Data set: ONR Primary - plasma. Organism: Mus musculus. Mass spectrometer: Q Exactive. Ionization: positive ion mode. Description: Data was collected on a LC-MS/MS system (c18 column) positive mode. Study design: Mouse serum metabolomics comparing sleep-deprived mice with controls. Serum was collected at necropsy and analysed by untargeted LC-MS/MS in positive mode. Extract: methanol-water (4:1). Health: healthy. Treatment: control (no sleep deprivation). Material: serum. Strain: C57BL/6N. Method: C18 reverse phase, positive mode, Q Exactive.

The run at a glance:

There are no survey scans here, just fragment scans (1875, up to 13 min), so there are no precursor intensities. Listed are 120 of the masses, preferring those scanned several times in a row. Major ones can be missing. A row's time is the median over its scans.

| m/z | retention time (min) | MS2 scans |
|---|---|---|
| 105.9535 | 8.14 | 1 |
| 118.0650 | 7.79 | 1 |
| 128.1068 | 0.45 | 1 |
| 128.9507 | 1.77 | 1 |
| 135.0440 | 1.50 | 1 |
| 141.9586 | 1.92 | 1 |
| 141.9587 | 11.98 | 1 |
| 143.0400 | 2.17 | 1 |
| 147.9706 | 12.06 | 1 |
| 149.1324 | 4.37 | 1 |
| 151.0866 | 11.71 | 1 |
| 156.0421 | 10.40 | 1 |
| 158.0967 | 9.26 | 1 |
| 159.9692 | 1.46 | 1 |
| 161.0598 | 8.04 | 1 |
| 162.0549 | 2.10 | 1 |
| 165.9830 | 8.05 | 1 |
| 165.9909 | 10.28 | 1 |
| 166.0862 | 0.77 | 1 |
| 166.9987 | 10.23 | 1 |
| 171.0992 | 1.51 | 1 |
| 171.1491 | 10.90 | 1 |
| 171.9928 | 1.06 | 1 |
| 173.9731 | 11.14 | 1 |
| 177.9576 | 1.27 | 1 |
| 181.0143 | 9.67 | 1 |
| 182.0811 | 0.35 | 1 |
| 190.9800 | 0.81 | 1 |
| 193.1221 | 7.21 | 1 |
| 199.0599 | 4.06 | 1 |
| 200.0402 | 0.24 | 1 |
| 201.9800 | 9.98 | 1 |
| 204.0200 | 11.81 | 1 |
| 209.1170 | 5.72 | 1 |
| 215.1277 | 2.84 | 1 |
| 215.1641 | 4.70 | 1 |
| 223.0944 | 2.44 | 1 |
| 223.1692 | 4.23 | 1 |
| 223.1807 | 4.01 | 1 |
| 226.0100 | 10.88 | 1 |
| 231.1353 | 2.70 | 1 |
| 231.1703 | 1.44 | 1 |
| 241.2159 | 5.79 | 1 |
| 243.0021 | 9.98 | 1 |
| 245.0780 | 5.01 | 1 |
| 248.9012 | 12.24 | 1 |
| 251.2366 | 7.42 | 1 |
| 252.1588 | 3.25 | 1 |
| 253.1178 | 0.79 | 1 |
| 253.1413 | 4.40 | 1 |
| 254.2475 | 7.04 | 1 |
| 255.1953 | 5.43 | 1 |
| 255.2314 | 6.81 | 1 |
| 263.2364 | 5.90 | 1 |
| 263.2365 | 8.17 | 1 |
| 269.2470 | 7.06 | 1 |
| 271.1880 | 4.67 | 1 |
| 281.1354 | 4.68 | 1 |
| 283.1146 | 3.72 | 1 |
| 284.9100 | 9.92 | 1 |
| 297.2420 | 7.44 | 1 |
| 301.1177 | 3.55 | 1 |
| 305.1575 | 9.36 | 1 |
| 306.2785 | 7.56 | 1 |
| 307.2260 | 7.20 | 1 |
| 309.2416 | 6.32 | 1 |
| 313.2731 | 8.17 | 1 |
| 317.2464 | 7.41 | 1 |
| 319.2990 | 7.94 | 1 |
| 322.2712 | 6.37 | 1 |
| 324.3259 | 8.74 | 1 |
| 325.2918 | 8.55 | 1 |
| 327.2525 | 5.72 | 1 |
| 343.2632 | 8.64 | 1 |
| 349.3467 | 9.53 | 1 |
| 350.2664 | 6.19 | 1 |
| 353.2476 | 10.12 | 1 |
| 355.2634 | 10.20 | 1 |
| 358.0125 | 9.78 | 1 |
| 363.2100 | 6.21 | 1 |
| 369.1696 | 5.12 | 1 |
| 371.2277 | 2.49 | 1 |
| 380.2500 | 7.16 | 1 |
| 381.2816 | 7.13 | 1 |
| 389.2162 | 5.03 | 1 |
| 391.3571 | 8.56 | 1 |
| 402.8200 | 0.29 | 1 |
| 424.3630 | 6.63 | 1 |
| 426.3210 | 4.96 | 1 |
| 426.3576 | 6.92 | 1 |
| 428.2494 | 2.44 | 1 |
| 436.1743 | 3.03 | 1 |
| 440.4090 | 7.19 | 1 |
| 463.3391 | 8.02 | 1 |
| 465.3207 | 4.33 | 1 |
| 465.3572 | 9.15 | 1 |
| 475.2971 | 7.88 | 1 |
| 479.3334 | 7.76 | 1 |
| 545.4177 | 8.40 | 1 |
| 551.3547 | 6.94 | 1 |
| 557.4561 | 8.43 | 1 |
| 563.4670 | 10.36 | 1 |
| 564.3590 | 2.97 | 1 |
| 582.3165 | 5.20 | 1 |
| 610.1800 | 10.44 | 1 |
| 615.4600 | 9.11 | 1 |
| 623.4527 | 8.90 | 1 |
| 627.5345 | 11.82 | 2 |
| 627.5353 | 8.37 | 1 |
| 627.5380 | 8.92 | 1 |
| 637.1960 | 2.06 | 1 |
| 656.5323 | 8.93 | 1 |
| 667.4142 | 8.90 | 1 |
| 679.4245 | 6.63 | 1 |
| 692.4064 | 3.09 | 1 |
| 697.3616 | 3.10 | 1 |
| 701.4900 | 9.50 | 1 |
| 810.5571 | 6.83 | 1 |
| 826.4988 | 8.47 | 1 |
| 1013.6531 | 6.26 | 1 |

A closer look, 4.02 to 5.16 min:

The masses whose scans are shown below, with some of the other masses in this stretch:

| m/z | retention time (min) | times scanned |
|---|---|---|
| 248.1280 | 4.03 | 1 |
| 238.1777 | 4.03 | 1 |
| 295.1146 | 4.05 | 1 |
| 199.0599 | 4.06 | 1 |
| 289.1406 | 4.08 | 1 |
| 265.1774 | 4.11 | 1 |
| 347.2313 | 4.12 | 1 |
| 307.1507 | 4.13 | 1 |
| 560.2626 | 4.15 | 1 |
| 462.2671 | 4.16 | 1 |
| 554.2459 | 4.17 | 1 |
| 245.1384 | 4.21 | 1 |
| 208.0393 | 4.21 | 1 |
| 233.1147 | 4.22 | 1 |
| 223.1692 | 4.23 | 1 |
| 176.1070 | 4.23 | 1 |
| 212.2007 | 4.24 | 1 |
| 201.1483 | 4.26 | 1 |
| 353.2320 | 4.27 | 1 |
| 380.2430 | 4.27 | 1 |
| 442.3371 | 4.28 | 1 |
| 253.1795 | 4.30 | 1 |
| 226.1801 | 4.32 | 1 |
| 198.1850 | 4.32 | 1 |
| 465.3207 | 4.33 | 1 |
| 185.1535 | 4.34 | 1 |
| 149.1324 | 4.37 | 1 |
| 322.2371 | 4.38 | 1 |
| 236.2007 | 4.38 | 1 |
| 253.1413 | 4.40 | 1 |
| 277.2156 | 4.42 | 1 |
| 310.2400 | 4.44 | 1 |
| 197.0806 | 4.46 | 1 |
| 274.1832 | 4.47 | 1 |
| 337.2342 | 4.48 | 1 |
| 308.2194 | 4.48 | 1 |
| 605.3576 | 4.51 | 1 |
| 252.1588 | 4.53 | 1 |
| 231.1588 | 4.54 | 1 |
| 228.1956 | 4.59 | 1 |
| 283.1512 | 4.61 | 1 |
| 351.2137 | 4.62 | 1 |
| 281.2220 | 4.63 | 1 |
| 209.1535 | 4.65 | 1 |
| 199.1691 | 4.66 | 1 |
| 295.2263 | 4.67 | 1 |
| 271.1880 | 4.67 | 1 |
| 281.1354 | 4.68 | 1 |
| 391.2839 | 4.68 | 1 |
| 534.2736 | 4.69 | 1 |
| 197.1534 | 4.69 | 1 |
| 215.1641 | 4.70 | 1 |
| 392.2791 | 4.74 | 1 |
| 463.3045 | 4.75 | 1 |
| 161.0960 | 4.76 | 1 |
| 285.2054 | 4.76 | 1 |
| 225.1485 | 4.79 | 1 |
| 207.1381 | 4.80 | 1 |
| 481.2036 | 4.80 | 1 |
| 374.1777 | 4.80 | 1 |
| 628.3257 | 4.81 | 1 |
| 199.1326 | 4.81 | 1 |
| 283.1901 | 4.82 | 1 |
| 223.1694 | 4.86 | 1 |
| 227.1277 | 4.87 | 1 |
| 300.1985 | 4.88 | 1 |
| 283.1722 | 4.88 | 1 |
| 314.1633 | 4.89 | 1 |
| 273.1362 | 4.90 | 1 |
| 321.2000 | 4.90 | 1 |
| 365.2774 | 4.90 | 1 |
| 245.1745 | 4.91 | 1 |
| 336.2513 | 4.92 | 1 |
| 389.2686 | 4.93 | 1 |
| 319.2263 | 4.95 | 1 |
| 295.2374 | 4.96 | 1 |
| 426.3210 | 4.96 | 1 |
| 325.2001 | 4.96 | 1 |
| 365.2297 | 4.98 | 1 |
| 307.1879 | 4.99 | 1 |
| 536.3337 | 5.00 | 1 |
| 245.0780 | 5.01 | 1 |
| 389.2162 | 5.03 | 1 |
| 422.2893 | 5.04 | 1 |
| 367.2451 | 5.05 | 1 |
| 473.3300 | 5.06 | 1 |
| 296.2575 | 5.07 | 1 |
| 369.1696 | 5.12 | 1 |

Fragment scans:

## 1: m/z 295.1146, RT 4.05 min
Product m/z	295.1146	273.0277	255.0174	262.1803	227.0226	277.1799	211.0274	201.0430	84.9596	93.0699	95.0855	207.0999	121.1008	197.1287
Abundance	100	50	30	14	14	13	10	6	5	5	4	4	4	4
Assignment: Best ion formula, uncertain: C11H15N6O4+. This spectrum alone may not be enough to confirm it.

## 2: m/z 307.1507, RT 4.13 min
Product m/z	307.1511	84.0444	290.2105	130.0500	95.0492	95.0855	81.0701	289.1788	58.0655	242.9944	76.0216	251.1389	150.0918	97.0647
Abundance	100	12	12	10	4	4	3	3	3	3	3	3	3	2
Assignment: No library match. No formula scored well. Small ions: 130.0500 C5H8NO3+, 97.0647 C6H9O+, 95.0855 C7H11+, 95.0492 C6H7O+, 84.0444 C4H6NO+, 81.0701 C6H9+, 58.0655 C3H8N+. Often a marker: 84.0444 (glutamate or glutamine fragment); isomers are possible.

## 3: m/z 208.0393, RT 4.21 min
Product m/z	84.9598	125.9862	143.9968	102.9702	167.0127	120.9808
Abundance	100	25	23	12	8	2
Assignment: Likely calcium adduct ion: CaC7H10N3O2+. Estimated probability 0.80.

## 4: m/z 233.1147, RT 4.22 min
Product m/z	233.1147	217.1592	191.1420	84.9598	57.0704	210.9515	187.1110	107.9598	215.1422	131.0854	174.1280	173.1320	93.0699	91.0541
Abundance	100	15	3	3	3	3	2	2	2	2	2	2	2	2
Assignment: Best ion formula, uncertain: C12H18NaO3+. This ion alone may not settle the call.

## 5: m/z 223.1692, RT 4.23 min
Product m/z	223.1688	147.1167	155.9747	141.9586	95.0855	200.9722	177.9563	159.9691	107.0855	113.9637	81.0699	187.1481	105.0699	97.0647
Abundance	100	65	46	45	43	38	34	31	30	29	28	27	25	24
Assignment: Best ion formula, uncertain: C14H23O2+. Estimated probability 0.57.
Peak formulas, by exact mass:
  81.0699: C6H9+
  95.0855: C7H11+
  97.0647: C6H9O+
  105.0699: C8H9+
  107.0855: C8H11+
  147.1167: C11H15+
  187.1481: C14H19+
  223.1688: C14H23O2+ precursor

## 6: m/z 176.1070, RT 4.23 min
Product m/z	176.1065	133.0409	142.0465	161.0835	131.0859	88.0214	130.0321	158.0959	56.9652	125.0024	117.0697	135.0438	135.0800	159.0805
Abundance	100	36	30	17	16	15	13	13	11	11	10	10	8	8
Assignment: Best ion formula, uncertain: C11H14NO+.

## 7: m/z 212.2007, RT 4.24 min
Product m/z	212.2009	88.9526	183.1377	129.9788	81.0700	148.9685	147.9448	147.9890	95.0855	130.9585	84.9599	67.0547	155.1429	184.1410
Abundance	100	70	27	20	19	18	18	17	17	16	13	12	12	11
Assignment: Best ion formula, uncertain: C13H26NO+. This spectrum alone may not be enough to confirm it. Much of the strong signal is not assigned to this ion.

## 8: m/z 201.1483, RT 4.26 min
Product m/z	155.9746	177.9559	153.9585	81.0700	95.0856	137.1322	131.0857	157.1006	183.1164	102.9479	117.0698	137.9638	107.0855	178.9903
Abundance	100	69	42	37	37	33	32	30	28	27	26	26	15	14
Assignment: Ion C11H21O3+, likely [M+H]+ of C11H20O3; structure open.

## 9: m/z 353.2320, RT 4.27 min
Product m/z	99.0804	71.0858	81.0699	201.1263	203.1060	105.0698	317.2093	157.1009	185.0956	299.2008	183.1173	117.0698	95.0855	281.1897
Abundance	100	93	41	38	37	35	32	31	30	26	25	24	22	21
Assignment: Ion C20H33O5+, likely [M+H]+ of C20H32O5; structure open. Estimated probability 0.81.
Peak formulas, by exact mass:
  71.0858: C5H11+
  81.0699: C6H9+
  95.0855: C7H11+
  99.0804: C6H11O+
  105.0698: C8H9+
  117.0698: C9H9+
  157.1009: C12H13+
  183.1173: C14H15+
  185.0956: C13H13O+
  281.1897: C20H25O+
  299.2008: C20H27O2+

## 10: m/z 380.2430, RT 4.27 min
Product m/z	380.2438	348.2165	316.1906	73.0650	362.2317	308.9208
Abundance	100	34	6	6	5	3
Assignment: Ion C21H34NO5+, likely [M+H]+ of C21H33NO5; structure open. Estimated probability 0.81.
Peak formulas, by exact mass:
  73.0650: C4H9O+
  316.1906: C19H26NO3+
  348.2165: C20H30NO4+
  362.2317: C21H32NO4+
  380.2438: C21H34NO5+ precursor

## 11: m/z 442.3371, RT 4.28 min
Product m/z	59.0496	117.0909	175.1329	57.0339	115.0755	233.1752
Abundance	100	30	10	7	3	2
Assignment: Likely PPG (7), CC(O)COC(C)COC(C)COC(C)COC(C)COC(C)COC(C)CO (C21H44O8, [M+NH4]+). Estimated probability 0.85. Class: Organooxygen compounds.
Peak formulas, by exact mass:
  57.0339: C3H5O+
  59.0496: C3H7O+
  117.0909: C6H13O2+
  175.1329: C9H19O3+
Chance of each structure for C21H44O8 [M+NH4]+:
  PPG (7), CC(O)COC(C)COC(C)COC(C)COC(C)COC(C)COC(C)CO 85%
  CC(O)COCC(C)OCC(C)OCC(C)OCC(C)OCC(C)OCC(C)O 3%
  not listed 12%

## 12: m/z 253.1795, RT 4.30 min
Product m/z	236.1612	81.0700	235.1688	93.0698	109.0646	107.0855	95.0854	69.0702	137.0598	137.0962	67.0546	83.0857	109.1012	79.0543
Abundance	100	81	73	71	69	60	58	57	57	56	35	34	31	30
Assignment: The ion is C15H25O3+. Estimated probability 1.00.
Peak formulas, by exact mass:
  67.0546: C5H7+
  69.0702: C5H9+
  79.0543: C6H7+
  81.0700: C6H9+
  83.0857: C6H11+
  93.0698: C7H9+
  95.0854: C7H11+
  107.0855: C8H11+
  109.0646: C7H9O+
  109.1012: C8H13+
  137.0598: C8H9O2+
  137.0962: C9H13O+
  235.1688: C15H23O2+

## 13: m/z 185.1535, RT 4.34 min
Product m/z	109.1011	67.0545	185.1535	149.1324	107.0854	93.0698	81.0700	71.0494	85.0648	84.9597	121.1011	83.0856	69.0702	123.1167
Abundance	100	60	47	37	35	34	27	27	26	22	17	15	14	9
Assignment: Level 3: related to the [M+H-H2O]+ ion of 3-hydroxy-4-decenoic acid, CCCCCC=CC(O)CC(=O)O, with +CH4 (+16.0313 Da). Ion formula C11H21O2+. Treat the relationship as a lead only.
Peak formulas, by exact mass:
  67.0545: C5H7+
  69.0702: C5H9+
  71.0494: C4H7O+
  81.0700: C6H9+
  83.0856: C6H11+
  85.0648: C5H9O+
  93.0698: C7H9+
  107.0854: C8H11+
  109.1011: C8H13+
  121.1011: C9H13+
  123.1167: C9H15+
  149.1324: C11H17+
  185.1535: C11H21O2+ precursor

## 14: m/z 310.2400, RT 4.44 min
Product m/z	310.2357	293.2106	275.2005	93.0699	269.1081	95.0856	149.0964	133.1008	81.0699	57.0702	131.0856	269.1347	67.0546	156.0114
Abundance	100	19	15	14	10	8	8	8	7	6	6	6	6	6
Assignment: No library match. No formula scored well. Small ions: 95.0856 C7H11+, 93.0699 C7H9+, 81.0699 C6H9+, 67.0546 C5H7+, 57.0702 C4H9+.

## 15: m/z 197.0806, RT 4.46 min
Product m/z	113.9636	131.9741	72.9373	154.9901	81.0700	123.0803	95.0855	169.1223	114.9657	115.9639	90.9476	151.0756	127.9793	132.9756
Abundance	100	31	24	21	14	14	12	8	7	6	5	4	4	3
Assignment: Best ion formula, uncertain: C10H13O4+. This spectrum alone may not be enough to confirm it. Much of the strong signal is not assigned to this ion.

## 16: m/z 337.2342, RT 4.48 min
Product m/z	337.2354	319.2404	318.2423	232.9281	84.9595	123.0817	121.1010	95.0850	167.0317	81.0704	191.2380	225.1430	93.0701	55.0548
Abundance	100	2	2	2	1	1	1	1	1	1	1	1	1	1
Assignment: Best ion formula, uncertain: C18H34NaO4+. This spectrum alone may not be enough to confirm it.

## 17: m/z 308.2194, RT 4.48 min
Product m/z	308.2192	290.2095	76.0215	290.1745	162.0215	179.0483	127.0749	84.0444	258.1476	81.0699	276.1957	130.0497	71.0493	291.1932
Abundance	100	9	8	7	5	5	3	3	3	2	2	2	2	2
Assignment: Best ion formula, uncertain: C16H31NNaO3+.

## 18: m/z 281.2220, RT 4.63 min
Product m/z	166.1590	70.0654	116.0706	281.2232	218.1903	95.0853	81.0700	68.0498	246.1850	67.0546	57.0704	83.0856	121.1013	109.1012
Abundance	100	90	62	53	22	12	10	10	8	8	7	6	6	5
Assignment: Best ion formula, uncertain: C16H29N2O2+. Estimated probability 0.68. Class: Carboxylic acids and derivatives.
Peak formulas, by exact mass:
  57.0704: C4H9+
  67.0546: C5H7+
  68.0498: C4H6N+
  70.0654: C4H8N+
  81.0700: C6H9+
  83.0856: C6H11+
  95.0853: C7H11+
  109.1012: C8H13+
  116.0706: C5H10NO2+
  121.1013: C9H13+
  166.1590: C11H20N+
  218.1903: C15H24N+
  246.1850: C16H24NO+
  281.2232: C16H29N2O2+ precursor

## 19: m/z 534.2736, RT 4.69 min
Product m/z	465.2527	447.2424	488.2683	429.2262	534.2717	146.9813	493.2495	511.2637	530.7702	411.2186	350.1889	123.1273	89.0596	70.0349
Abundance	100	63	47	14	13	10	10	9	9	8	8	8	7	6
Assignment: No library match. No formula scored well. Neutral losses: CH2O2 to 488.2683. Small ions: 89.0596 C4H9O2+.

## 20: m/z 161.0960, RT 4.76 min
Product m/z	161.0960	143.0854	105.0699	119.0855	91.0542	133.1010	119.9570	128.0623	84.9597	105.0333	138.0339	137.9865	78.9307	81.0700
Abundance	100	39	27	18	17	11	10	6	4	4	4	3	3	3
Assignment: The ion is C11H13O+. Estimated probability 1.00.
Peak formulas, by exact mass:
  81.0700: C6H9+
  91.0542: C7H7+
  105.0333: C7H5O+
  105.0699: C8H9+
  119.0855: C9H11+
  128.0623: C10H8+•
  133.1010: C10H13+
  143.0854: C11H11+
  161.0960: C11H13O+ precursor

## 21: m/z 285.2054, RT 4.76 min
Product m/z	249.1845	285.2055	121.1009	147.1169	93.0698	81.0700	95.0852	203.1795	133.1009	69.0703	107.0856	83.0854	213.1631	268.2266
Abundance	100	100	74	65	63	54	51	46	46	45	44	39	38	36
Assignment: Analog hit: Nephrosteranic acid | CCCCCCCCCCCC1OC(=O)C(C)C1C(=O)O | [M+H]+ | delta -14.0157 | -CH2. Likely C16H28O4, observed as [M+H]+. The formula is firmer than the structure.
Peak formulas, by exact mass:
  69.0703: C5H9+
  81.0700: C6H9+
  83.0854: C6H11+
  93.0698: C7H9+
  95.0852: C7H11+
  107.0856: C8H11+
  121.1009: C9H13+
  133.1009: C10H13+
  147.1169: C11H15+
  203.1795: C15H23+
  249.1845: C16H25O2+
  285.2055: C16H29O4+ precursor

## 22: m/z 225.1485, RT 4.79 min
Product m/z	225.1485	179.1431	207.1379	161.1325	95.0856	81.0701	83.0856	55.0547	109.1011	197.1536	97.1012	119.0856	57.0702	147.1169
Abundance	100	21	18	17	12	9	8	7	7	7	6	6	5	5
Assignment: The ion is C13H21O3+. Estimated probability 1.00.
Peak formulas, by exact mass:
  55.0547: C4H7+
  57.0702: C4H9+
  81.0701: C6H9+
  83.0856: C6H11+
  95.0856: C7H11+
  97.1012: C7H13+
  109.1011: C8H13+
  119.0856: C9H11+
  147.1169: C11H15+
  161.1325: C12H17+
  179.1431: C12H19O+
  197.1536: C12H21O2+
  207.1379: C13H19O2+
  225.1485: C13H21O3+ precursor

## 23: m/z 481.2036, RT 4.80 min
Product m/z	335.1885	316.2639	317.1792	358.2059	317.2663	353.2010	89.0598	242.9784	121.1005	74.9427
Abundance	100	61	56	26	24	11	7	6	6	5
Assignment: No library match. No formula scored well. Small ions: 121.1005 C9H13+, 89.0598 C4H9O2+.

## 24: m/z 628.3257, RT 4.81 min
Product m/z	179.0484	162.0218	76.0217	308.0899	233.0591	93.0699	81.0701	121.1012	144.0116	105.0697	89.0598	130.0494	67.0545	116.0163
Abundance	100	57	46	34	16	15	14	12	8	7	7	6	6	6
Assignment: Ion C30H50N3O9S+, likely [M+H]+ of C30H49N3O9S; structure open. Estimated probability 0.83. Class: Carboxylic acids and derivatives.
Peak formulas, by exact mass:
  67.0545: C5H7+
  76.0217: C2H6NS+
  81.0701: C6H9+
  89.0598: C4H9O2+
  93.0699: C7H9+
  105.0697: C8H9+
  116.0163: C4H6NOS+
  121.1012: C9H13+
  130.0494: C5H8NO3+
  144.0116: C5H6NO2S+
  162.0218: C5H8NO3S+
  308.0899: C10H18N3O6S+
Chance of each structure for C30H49N3O9S [M+H]+:
  Leukotriene C3, CCCCCCCCC=CC=CC=CC(SCC(NC(=O)CCC(N)C(=O)O)C(=O)NCC(=O)O)C(O)CCCC(=O)O 21%
  not listed 79%

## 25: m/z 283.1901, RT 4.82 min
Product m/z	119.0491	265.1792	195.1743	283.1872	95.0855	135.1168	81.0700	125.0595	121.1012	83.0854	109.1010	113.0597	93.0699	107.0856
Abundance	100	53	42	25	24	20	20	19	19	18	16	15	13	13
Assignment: The ion is C16H27O4+. Estimated probability 0.95.
Peak formulas, by exact mass:
  81.0700: C6H9+
  83.0854: C6H11+
  93.0699: C7H9+
  95.0855: C7H11+
  107.0856: C8H11+
  109.1010: C8H13+
  113.0597: C6H9O2+
  119.0491: C8H7O+
  121.1012: C9H13+
  125.0595: C7H9O2+
  135.1168: C10H15+
  195.1743: C13H23O+
  265.1792: C16H25O3+
  283.1872: C16H27O4+ precursor

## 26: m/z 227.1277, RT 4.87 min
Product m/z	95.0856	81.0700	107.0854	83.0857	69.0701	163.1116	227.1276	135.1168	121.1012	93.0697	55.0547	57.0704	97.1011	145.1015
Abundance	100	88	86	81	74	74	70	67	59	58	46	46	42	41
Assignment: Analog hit: Dodecanedioic acid | O=C(O)CCCCCCCCCCC(=O)O | [M+H-H2O]+ | delta +13.9793 | +O -H2. That gives C12H19O4+. Reads as CH2 oxidized to a carbonyl. The formula is firmer than the structure.
Peak formulas, by exact mass:
  55.0547: C4H7+
  57.0704: C4H9+
  69.0701: C5H9+
  81.0700: C6H9+
  83.0857: C6H11+
  93.0697: C7H9+
  95.0856: C7H11+
  97.1011: C7H13+
  107.0854: C8H11+
  121.1012: C9H13+
  135.1168: C10H15+
  163.1116: C11H15O+
  227.1276: C12H19O4+ precursor

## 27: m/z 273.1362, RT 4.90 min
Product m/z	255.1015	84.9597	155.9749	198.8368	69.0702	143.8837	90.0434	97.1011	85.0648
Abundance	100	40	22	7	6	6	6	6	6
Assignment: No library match. No formula scored well. Small ions: 97.1011 C7H13+, 85.0648 C5H9O+, 69.0702 C5H9+.

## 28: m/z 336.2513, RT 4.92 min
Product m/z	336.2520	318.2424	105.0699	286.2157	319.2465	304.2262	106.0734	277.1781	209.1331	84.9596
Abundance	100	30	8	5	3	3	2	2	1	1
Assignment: Ion C20H34NO3+, likely [M+H]+ of C20H33NO3; structure open. Estimated probability 0.91.
Peak formulas, by exact mass:
  105.0699: C8H9+
  286.2157: C19H28NO+
  304.2262: C19H30NO2+
  318.2424: C20H32NO2+
  336.2520: C20H34NO3+ precursor

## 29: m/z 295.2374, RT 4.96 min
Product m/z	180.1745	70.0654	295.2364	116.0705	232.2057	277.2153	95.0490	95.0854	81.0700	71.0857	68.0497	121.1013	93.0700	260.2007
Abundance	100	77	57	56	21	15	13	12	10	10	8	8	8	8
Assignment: Best ion formula, uncertain: C17H31N2O2+. This ion alone may not settle the call. Estimated probability 0.69.
Peak formulas, by exact mass:
  68.0497: C4H6N+
  70.0654: C4H8N+
  71.0857: C5H11+
  81.0700: C6H9+
  93.0700: C7H9+
  95.0490: C6H7O+
  95.0854: C7H11+
  116.0705: C5H10NO2+
  121.1013: C9H13+
  180.1745: C12H22N+
  232.2057: C16H26N+
  260.2007: C17H26NO+
  295.2364: C17H31N2O2+ precursor

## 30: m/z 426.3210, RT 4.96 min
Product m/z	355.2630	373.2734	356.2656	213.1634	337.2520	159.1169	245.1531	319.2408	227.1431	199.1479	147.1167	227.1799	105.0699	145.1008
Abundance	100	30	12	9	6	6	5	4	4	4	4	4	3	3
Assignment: Putatively cholic acid (C24H40O5, [M+NH4]+): CC(CCC(=O)O)C1CCC2C3C(O)CC4CC(O)CCC4(C)C3CC(O)C12C. (Steroids and steroid derivatives).
Peak formulas, by exact mass:
  105.0699: C8H9+
  145.1008: C11H13+
  147.1167: C11H15+
  159.1169: C12H15+
  199.1479: C15H19+
  213.1634: C16H21+
  227.1431: C16H19O+
  227.1799: C17H23+
  337.2520: C24H33O+
  355.2630: C24H35O2+
  373.2734: C24H37O3+

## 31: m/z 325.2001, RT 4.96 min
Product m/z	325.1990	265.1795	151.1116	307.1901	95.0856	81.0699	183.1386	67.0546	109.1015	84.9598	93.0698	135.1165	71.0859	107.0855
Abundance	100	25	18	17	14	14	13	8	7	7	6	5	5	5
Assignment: Best ion formula, uncertain: C18H29O5+. Estimated probability 0.67.
Peak formulas, by exact mass:
  67.0546: C5H7+
  71.0859: C5H11+
  81.0699: C6H9+
  93.0698: C7H9+
  95.0856: C7H11+
  107.0855: C8H11+
  109.1015: C8H13+
  135.1165: C10H15+
  151.1116: C10H15O+
  183.1386: C11H19O2+
  265.1795: C16H25O3+
  307.1901: C18H27O4+
  325.1990: C18H29O5+ precursor

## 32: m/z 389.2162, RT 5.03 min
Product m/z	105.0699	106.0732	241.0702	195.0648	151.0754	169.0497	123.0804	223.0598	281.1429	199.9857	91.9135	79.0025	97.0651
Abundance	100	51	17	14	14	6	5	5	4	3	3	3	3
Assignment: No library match. No formula scored well. Small ions: 169.0497 C8H9O4+, 151.0754 C9H11O2+, 123.0804 C8H11O+, 105.0699 C8H9+.

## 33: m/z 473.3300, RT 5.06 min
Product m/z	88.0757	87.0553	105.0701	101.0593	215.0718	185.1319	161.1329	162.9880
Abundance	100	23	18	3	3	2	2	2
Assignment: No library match. No formula scored well. Small ions: 105.0701 C8H9+, 88.0757 C4H10NO+, 87.0553 C3H7N2O+.

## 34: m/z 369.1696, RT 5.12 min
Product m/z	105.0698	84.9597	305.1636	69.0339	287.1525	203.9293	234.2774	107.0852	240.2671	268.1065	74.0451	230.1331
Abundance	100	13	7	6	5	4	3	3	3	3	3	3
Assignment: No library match. No formula scored well. Small ions: 105.0698 C8H9+, 69.0339 C4H5O+.

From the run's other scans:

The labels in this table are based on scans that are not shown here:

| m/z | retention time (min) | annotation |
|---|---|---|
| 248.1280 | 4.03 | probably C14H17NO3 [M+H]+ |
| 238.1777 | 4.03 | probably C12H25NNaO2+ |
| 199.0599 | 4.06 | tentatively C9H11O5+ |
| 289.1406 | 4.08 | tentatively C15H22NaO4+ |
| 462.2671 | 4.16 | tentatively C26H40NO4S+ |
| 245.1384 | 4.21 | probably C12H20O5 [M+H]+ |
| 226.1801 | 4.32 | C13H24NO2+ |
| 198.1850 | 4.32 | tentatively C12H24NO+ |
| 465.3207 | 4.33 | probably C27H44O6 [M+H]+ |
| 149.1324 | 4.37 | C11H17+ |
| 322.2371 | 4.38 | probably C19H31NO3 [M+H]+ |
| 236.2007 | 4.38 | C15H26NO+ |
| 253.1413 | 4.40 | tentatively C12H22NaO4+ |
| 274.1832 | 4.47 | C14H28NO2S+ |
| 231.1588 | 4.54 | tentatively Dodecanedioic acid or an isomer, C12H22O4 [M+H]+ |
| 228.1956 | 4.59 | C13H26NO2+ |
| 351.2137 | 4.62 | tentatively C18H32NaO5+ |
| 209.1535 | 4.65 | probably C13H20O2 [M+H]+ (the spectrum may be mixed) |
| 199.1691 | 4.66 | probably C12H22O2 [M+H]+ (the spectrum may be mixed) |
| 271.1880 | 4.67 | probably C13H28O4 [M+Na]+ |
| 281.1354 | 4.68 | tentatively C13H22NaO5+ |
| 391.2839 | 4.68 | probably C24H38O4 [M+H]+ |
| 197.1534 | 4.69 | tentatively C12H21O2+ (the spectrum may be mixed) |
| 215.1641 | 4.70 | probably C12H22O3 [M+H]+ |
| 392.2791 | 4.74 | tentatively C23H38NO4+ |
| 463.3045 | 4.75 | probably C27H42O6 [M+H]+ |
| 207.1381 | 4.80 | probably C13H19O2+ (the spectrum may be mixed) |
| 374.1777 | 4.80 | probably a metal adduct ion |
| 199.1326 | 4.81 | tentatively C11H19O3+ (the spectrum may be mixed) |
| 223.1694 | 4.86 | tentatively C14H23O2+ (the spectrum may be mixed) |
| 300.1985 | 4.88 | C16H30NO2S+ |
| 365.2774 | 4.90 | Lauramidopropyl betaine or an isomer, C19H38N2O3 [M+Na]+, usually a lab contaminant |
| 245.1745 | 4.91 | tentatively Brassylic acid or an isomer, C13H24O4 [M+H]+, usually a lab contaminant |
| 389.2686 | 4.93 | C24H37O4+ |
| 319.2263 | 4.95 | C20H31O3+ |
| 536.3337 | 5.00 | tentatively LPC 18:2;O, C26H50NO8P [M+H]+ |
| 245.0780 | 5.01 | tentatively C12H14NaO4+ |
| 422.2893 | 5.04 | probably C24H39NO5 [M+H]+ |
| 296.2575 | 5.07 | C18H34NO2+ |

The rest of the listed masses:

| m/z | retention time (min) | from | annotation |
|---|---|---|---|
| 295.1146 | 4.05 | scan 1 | tentatively C11H15N6O4+ |
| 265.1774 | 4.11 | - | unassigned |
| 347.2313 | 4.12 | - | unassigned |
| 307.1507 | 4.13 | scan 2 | unassigned |
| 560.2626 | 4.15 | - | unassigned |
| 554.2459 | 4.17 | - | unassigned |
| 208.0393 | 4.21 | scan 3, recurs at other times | probably a calcium adduct ion (perhaps background, or a peak's tail) |
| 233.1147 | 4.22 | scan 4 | tentatively C12H18NaO3+ |
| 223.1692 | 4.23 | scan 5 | tentatively C14H23O2+ |
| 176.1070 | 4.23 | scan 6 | tentatively C11H14NO+ |
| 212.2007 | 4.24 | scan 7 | tentatively C13H26NO+ (the spectrum may be mixed) |
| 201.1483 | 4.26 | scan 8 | probably C11H20O3 [M+H]+ |
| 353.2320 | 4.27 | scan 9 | probably C20H32O5 [M+H]+ |
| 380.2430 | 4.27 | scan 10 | probably C21H33NO5 [M+H]+ |
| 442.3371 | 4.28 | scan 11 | likely PPG (7), C21H44O8 [M+NH4]+, usually a lab contaminant |
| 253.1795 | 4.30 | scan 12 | C15H25O3+ |
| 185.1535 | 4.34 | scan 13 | C11H21O2+ |
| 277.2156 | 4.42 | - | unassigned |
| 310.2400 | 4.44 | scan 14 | unassigned |
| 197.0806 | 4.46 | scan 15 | tentatively C10H13O4+ (the spectrum may be mixed) |
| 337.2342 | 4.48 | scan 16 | tentatively C18H34NaO4+ |
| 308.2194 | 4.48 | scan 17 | tentatively C16H31NNaO3+ |
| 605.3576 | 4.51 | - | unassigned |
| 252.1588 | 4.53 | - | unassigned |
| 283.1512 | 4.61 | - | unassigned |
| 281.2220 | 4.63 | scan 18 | tentatively C16H29N2O2+ |
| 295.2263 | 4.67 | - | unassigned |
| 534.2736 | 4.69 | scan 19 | unassigned |
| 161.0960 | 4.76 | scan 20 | C11H13O+ |
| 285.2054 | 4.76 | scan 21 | probably C16H28O4 [M+H]+ |
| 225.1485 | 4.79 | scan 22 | C13H21O3+ |
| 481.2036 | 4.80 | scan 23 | unassigned |
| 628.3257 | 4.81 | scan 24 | probably C30H49N3O9S [M+H]+ |
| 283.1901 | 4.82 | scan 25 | C16H27O4+ |
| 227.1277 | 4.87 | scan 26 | C12H19O4+ |
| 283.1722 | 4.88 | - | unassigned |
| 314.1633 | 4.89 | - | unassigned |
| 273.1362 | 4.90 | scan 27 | unassigned |
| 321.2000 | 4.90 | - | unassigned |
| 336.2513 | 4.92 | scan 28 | probably C20H33NO3 [M+H]+ |
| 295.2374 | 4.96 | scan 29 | tentatively C17H31N2O2+ |
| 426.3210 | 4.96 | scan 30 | putatively cholic acid, C24H40O5 [M+NH4]+ |
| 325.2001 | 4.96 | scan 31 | tentatively C18H29O5+ |
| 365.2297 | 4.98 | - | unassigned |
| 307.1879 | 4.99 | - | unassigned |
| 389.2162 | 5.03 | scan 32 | unassigned |
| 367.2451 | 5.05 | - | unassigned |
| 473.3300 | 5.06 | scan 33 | unassigned |
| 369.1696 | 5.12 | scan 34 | unassigned |